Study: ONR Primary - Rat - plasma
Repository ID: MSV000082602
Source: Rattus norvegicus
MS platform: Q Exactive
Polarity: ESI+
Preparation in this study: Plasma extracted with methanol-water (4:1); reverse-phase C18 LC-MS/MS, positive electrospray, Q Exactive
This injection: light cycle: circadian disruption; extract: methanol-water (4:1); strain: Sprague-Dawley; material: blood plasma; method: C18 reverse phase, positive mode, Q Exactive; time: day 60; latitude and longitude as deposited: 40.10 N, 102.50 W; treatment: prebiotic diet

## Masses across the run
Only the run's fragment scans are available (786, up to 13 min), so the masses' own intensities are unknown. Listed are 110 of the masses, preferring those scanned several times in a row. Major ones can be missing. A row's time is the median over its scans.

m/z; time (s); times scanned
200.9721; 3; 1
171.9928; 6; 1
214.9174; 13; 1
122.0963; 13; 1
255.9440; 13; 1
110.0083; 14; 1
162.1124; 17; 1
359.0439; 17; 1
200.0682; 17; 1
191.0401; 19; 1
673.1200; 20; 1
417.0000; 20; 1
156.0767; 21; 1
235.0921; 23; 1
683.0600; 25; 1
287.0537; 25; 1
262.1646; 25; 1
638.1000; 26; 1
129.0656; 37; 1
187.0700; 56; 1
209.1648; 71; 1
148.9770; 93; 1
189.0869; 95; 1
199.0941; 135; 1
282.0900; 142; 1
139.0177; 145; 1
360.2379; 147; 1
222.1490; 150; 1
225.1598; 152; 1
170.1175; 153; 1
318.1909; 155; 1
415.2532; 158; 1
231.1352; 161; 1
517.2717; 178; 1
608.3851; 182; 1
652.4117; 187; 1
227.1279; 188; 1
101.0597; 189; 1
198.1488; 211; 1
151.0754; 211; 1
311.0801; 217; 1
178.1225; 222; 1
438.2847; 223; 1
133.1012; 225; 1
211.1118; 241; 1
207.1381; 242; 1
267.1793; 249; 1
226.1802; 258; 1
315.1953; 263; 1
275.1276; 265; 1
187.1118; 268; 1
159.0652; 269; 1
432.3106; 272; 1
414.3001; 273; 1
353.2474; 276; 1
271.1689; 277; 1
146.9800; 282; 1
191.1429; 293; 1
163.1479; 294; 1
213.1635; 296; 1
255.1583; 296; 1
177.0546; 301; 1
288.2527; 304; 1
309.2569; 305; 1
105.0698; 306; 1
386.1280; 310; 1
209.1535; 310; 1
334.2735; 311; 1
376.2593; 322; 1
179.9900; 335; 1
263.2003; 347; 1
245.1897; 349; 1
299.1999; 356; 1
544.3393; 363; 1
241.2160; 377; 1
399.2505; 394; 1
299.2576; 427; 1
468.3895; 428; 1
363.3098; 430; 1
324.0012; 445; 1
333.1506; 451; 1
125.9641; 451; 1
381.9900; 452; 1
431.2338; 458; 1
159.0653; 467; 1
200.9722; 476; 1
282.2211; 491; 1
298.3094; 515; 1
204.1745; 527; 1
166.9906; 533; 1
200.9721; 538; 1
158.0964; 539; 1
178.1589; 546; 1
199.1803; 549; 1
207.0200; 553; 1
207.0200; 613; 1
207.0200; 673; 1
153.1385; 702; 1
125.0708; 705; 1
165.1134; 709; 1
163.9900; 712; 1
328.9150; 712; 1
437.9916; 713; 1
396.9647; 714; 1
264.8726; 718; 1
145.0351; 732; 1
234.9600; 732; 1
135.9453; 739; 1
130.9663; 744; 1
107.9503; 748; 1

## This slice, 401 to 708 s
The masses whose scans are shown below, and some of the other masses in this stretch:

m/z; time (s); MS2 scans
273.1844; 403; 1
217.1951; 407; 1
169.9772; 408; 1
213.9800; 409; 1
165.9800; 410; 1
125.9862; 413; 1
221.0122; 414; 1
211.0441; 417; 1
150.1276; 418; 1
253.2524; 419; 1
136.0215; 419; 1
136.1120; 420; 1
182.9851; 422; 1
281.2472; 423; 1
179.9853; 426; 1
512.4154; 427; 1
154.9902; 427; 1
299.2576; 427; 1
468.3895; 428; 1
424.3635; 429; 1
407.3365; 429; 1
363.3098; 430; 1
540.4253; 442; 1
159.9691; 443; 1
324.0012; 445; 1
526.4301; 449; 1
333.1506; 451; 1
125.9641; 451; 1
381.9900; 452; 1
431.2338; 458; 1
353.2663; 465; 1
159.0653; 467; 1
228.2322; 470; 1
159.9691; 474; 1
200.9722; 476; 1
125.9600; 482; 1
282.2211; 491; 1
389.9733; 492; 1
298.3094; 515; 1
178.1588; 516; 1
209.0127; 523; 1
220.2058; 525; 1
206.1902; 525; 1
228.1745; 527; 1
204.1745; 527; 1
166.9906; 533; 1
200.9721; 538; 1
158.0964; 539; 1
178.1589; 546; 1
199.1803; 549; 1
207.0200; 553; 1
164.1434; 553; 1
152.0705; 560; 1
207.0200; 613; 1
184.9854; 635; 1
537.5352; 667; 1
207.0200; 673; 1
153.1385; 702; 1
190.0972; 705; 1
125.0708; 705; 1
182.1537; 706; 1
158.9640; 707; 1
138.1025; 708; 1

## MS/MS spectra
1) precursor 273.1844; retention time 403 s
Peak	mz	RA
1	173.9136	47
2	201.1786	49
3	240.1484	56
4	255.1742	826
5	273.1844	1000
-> Ion C18H25O2+, likely [M+H]+ of C18H24O2; structure open. Confidence 0.89.
Possible structures for C18H24O2 [M+H]+ (probability): Galaxolidone, CC1COC(=O)c2cc3c(cc21)C(C)(C)C(C)C3(C)C 39%; not listed 61%
Assigned peaks: m/z 255.1742 C18H23O+ (H2O lost); m/z 273.1844 C18H25O2+ (precursor)

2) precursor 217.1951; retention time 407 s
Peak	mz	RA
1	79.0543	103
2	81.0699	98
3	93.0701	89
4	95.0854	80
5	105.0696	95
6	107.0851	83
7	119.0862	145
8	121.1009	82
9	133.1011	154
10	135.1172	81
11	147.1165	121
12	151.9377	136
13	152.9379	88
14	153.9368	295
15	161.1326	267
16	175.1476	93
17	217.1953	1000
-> Ion formula C16H25+; adduct and structure open. Confidence 1.00.
Assigned peaks: m/z 79.0543 C6H7+; m/z 81.0699 C6H9+; m/z 93.0701 C7H9+; m/z 95.0854 C7H11+; m/z 105.0696 C8H9+; m/z 107.0851 C8H11+; m/z 119.0862 C9H11+ (C7H14 lost); m/z 121.1009 C9H13+ (C7H12 lost); m/z 133.1011 C10H13+ (C6H12 lost); m/z 135.1172 C10H15+ (C6H10 lost); m/z 147.1165 C11H15+ (C5H10 lost); m/z 161.1326 C12H17+ (C4H8 lost); m/z 175.1476 C13H19+ (C3H6 lost); m/z 217.1953 C16H25+ (precursor)

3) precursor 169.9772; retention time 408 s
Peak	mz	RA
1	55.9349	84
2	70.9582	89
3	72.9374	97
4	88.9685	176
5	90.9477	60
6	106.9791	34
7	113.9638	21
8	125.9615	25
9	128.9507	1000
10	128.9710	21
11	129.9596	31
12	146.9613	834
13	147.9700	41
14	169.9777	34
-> Likely inorganic or metal-containing ion. Confidence 0.80.

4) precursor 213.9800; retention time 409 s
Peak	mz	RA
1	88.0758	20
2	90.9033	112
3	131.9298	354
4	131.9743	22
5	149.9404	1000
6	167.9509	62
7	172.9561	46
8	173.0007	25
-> Likely inorganic or metal-containing ion. Confidence 0.80.

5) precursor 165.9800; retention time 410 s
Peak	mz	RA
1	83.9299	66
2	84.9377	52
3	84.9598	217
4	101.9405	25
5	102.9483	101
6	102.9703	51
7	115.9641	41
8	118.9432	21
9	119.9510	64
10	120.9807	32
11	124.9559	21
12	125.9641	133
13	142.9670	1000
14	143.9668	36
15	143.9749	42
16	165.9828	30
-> Likely inorganic or metal-containing ion. Confidence 0.80.

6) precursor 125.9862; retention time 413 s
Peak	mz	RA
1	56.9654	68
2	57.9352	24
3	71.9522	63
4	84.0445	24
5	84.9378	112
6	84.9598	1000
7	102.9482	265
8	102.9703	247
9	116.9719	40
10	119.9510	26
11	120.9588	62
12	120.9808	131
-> Likely inorganic or metal-containing ion. Confidence 0.80.

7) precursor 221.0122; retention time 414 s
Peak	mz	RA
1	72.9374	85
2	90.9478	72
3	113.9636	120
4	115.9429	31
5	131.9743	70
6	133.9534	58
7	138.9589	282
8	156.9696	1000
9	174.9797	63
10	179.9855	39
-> Likely inorganic or metal-containing ion. Confidence 0.80.

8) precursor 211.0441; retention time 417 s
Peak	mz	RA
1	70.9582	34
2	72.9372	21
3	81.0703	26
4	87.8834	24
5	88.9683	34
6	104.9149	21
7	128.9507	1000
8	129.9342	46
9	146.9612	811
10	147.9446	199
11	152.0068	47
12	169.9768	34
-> Likely inorganic or metal-containing ion. Confidence 0.80.

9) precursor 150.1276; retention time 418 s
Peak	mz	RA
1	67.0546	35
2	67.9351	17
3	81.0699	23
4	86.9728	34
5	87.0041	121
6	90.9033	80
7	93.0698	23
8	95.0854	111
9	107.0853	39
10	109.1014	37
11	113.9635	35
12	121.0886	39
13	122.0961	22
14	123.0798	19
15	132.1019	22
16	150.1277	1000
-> Ion formula C10H16N+; adduct and structure open. Confidence 0.96.
Assigned peaks: m/z 67.0546 C5H7+ (C5H9N lost); m/z 81.0699 C6H9+ (C4H7N lost); m/z 93.0698 C7H9+ (C3H7N lost); m/z 95.0854 C7H11+ (C3H5N lost); m/z 107.0853 C8H11+ (C2H5N lost); m/z 109.1014 C8H13+ (C2H3N lost); m/z 121.0886 C8H11N+•; m/z 122.0961 C8H12N+ (C2H4 lost); m/z 150.1277 C10H16N+ (precursor)

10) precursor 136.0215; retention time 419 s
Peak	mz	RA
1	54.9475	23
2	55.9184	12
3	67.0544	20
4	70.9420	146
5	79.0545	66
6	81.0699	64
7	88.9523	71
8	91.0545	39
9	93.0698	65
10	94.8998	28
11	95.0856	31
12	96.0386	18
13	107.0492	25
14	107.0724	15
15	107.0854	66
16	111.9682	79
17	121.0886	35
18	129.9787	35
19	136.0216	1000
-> Unassigned.

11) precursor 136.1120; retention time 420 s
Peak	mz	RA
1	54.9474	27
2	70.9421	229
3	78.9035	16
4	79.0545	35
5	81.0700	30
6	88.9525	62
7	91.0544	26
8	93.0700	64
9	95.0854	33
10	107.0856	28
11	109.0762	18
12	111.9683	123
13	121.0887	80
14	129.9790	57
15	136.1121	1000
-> Ion formula C9H14N+; adduct and structure open.

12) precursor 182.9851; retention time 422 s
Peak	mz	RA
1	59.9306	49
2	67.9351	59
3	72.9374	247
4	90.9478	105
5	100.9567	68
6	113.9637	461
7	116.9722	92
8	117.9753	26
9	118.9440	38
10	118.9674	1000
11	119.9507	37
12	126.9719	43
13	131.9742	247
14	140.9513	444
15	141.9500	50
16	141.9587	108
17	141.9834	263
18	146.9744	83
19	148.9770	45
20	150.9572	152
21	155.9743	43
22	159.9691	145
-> Likely inorganic or metal-containing ion. Confidence 0.80.

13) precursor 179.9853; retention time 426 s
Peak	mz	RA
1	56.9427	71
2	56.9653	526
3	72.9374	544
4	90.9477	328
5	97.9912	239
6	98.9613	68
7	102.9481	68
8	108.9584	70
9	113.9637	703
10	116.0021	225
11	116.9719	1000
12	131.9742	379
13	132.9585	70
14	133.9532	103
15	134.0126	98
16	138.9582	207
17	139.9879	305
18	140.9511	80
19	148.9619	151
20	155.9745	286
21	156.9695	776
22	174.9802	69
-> Likely iron adduct ion: FeC5H6N3O+. Confidence 0.94.

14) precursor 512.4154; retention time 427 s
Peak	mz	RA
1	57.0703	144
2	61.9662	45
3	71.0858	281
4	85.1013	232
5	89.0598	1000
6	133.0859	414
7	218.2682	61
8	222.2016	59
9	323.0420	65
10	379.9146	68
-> [M+NH4]+ of C26H54O8; a weak lead is Dodecylheptaglycol, CCCCCCCCCCCCOCCOCCOCCOCCOCCOCCOCCO or something close to it. Confidence 0.51. Likely class: Organooxygen compounds.
Assigned peaks: m/z 57.0703 C4H9+; m/z 71.0858 C5H11+; m/z 85.1013 C6H13+; m/z 89.0598 C4H9O2+; m/z 133.0859 C6H13O3+

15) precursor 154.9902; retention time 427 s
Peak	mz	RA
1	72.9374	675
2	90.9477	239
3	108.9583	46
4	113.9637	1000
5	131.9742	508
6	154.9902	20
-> Likely inorganic or metal-containing ion. Confidence 0.80.

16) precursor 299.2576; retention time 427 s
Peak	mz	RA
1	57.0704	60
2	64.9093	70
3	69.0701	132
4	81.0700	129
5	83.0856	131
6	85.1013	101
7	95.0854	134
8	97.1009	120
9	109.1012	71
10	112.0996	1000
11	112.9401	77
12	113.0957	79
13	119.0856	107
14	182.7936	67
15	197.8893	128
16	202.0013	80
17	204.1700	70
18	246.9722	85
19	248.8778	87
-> Tentative composition C18H35O3+. Much of the strong signal is not assigned to this ion.

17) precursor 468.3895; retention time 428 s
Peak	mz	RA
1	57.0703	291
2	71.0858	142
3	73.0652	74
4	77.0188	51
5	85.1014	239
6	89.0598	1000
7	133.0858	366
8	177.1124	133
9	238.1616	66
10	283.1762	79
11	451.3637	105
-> [M+NH4]+ of C24H50O7; a weak lead is Hexaethylene glycol monododecyl ether, CCCCCCCCCCCCOCCOCCOCCOCCOCCOCCO or something close to it. Confidence 0.56. Likely class: Organooxygen compounds.
Assigned peaks: m/z 57.0703 C4H9+; m/z 71.0858 C5H11+; m/z 73.0652 C4H9O+; m/z 85.1014 C6H13+; m/z 451.3637 C24H51O7+ (NH3 lost)

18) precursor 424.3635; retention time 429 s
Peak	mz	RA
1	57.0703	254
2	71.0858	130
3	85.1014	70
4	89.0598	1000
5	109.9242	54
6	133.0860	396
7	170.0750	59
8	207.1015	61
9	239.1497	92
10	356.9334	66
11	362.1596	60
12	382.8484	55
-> [M+NH4]+ of C22H46O6; a weak lead is Laureth-5, CCCCCCCCCCCCOCCOCCOCCOCCOCCO or something close to it. Confidence 0.66. Likely class: Organooxygen compounds.
Assigned peaks: m/z 57.0703 C4H9+; m/z 71.0858 C5H11+; m/z 85.1014 C6H13+; m/z 239.1497 C10H23O6+

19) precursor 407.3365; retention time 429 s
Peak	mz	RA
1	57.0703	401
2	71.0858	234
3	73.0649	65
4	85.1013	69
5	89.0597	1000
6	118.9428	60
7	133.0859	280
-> Appears at about the same time as scan 18, and together they fit one molecule, C22H46O6, as [M+NH4]+ there and [M+H]+ here. Level 3: C22H46O6 | [M+H]+ | Laureth-5 or isomer | CCCCCCCCCCCCOCCOCCOCCOCCOCCO Chain, branch and double-bond positions are not determined.
Assigned peaks: m/z 57.0703 C4H9+; m/z 71.0858 C5H11+; m/z 73.0649 C4H9O+; m/z 85.1013 C6H13+

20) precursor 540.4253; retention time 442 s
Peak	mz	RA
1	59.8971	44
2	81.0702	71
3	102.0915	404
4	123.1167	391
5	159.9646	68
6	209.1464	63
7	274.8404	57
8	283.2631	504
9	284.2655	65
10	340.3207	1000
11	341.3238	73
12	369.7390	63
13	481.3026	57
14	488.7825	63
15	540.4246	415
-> Ion C31H58NO6+, likely [M+H]+ of C31H57NO6; structure open. Confidence 0.79. Likely class: Fatty Acyls.
Possible structures for C31H57NO6 [M+H]+ (probability): CCCCCCCCCCCCCCCC(=O)OCCN1C(C)(C)CC(OC(=O)CCC(=O)O)CC1(C)C (in silico) 23%; not listed 77%
Assigned peaks: m/z 81.0702 C6H9+; m/z 102.0915 C5H12NO+; m/z 123.1167 C9H15+; m/z 283.2631 C18H35O2+; m/z 340.3207 C21H42NO2+; m/z 540.4246 C31H58NO6+ (precursor)

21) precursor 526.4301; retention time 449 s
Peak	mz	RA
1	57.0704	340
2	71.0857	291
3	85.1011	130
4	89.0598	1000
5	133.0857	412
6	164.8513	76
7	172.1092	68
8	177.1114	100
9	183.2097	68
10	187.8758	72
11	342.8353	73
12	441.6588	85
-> [M+NH4]+ of C27H56O8; a weak lead is CCCCCCCCCCCCCOCCOCCOCCOCCOCCOCCOCCO or something close to it. Confidence 0.68.
Assigned peaks: m/z 57.0704 C4H9+; m/z 71.0857 C5H11+; m/z 85.1011 C6H13+; m/z 183.2097 C13H27+

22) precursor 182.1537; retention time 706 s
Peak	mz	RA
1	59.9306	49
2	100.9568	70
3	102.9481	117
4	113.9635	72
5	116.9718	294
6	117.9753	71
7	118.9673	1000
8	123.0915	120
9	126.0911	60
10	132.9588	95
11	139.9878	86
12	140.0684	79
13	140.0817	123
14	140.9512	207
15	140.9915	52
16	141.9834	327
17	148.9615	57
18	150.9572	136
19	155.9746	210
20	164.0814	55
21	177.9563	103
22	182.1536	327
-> Tentative composition C11H20NO+. The call may need more than this one scan. Much of the strong signal is not assigned to this ion.

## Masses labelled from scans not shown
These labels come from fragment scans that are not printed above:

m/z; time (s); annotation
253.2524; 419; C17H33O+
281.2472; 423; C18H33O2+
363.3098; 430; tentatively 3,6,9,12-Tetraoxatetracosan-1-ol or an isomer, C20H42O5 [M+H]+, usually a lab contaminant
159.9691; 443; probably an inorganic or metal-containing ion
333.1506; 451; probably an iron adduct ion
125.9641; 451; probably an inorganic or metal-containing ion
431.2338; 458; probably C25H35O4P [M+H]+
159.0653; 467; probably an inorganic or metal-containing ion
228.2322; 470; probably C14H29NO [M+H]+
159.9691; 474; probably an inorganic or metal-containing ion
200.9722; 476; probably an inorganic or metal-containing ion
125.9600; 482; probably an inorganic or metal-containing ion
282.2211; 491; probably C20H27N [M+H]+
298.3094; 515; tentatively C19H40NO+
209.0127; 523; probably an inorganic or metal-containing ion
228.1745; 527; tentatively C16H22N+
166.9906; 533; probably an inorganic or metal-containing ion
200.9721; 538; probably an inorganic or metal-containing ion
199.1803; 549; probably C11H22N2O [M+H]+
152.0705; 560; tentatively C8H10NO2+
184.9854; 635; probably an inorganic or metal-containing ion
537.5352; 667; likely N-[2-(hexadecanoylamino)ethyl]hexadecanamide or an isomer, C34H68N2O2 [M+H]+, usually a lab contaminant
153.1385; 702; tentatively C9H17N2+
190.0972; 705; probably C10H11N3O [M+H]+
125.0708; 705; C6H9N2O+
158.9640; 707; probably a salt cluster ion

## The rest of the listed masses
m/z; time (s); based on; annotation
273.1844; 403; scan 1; probably C18H24O2 [M+H]+
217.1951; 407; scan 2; C16H25+
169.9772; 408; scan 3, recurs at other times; probably an inorganic or metal-containing ion (perhaps background, or a peak's tail)
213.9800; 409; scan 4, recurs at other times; probably an inorganic or metal-containing ion (perhaps background, or a peak's tail)
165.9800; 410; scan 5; probably an inorganic or metal-containing ion
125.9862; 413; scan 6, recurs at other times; probably an inorganic or metal-containing ion (perhaps background, or a peak's tail)
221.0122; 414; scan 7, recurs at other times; probably an inorganic or metal-containing ion (perhaps background, or a peak's tail)
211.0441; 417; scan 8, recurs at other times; probably an inorganic or metal-containing ion (perhaps background, or a peak's tail)
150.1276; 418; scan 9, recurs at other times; C10H16N+ (perhaps background, or a peak's tail)
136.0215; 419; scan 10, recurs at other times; unlabelled (perhaps background, or a peak's tail)
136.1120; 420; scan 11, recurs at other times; probably C9H14N+ (perhaps background, or a peak's tail)
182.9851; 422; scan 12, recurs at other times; probably an inorganic or metal-containing ion (perhaps background, or a peak's tail)
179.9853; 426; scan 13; probably an iron adduct ion
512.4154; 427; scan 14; tentatively Dodecylheptaglycol or an isomer, C26H54O8 [M+NH4]+, usually a lab contaminant
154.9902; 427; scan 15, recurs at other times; probably an inorganic or metal-containing ion (perhaps background, or a peak's tail)
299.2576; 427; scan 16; tentatively C18H35O3+ (the spectrum may be mixed)
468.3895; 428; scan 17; tentatively Hexaethylene glycol monododecyl ether or an isomer, C24H50O7 [M+NH4]+, usually a lab contaminant
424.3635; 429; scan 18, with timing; probably [M+NH4]+ of the molecule that gives 407.3365 (tentatively Laureth-5 or an isomer), usually a lab contaminant
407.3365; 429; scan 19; tentatively Laureth-5 or an isomer, C22H46O6 [M+H]+, usually a lab contaminant
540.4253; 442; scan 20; probably C31H57NO6 [M+H]+
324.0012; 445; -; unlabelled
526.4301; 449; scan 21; tentatively CCCCCCCCCCCCCOCCOCCOCCOCCOCCOCCOCCO or an isomer, C27H56O8 [M+NH4]+, usually a lab contaminant
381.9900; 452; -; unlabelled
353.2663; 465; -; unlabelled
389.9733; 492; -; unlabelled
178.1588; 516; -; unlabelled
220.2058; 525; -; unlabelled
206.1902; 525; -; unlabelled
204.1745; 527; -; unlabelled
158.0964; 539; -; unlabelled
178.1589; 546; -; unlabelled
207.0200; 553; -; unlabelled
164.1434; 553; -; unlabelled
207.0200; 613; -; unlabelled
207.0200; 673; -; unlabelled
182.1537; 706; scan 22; tentatively C11H20NO+ (the spectrum may be mixed)
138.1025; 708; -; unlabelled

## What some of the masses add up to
- At 429 s, 2 masses probably come from one molecule, tentatively Laureth-5 or an isomer (C22H46O6), usually a lab contaminant: 407.3365 [M+H]+ and 424.3635 [M+NH4]+.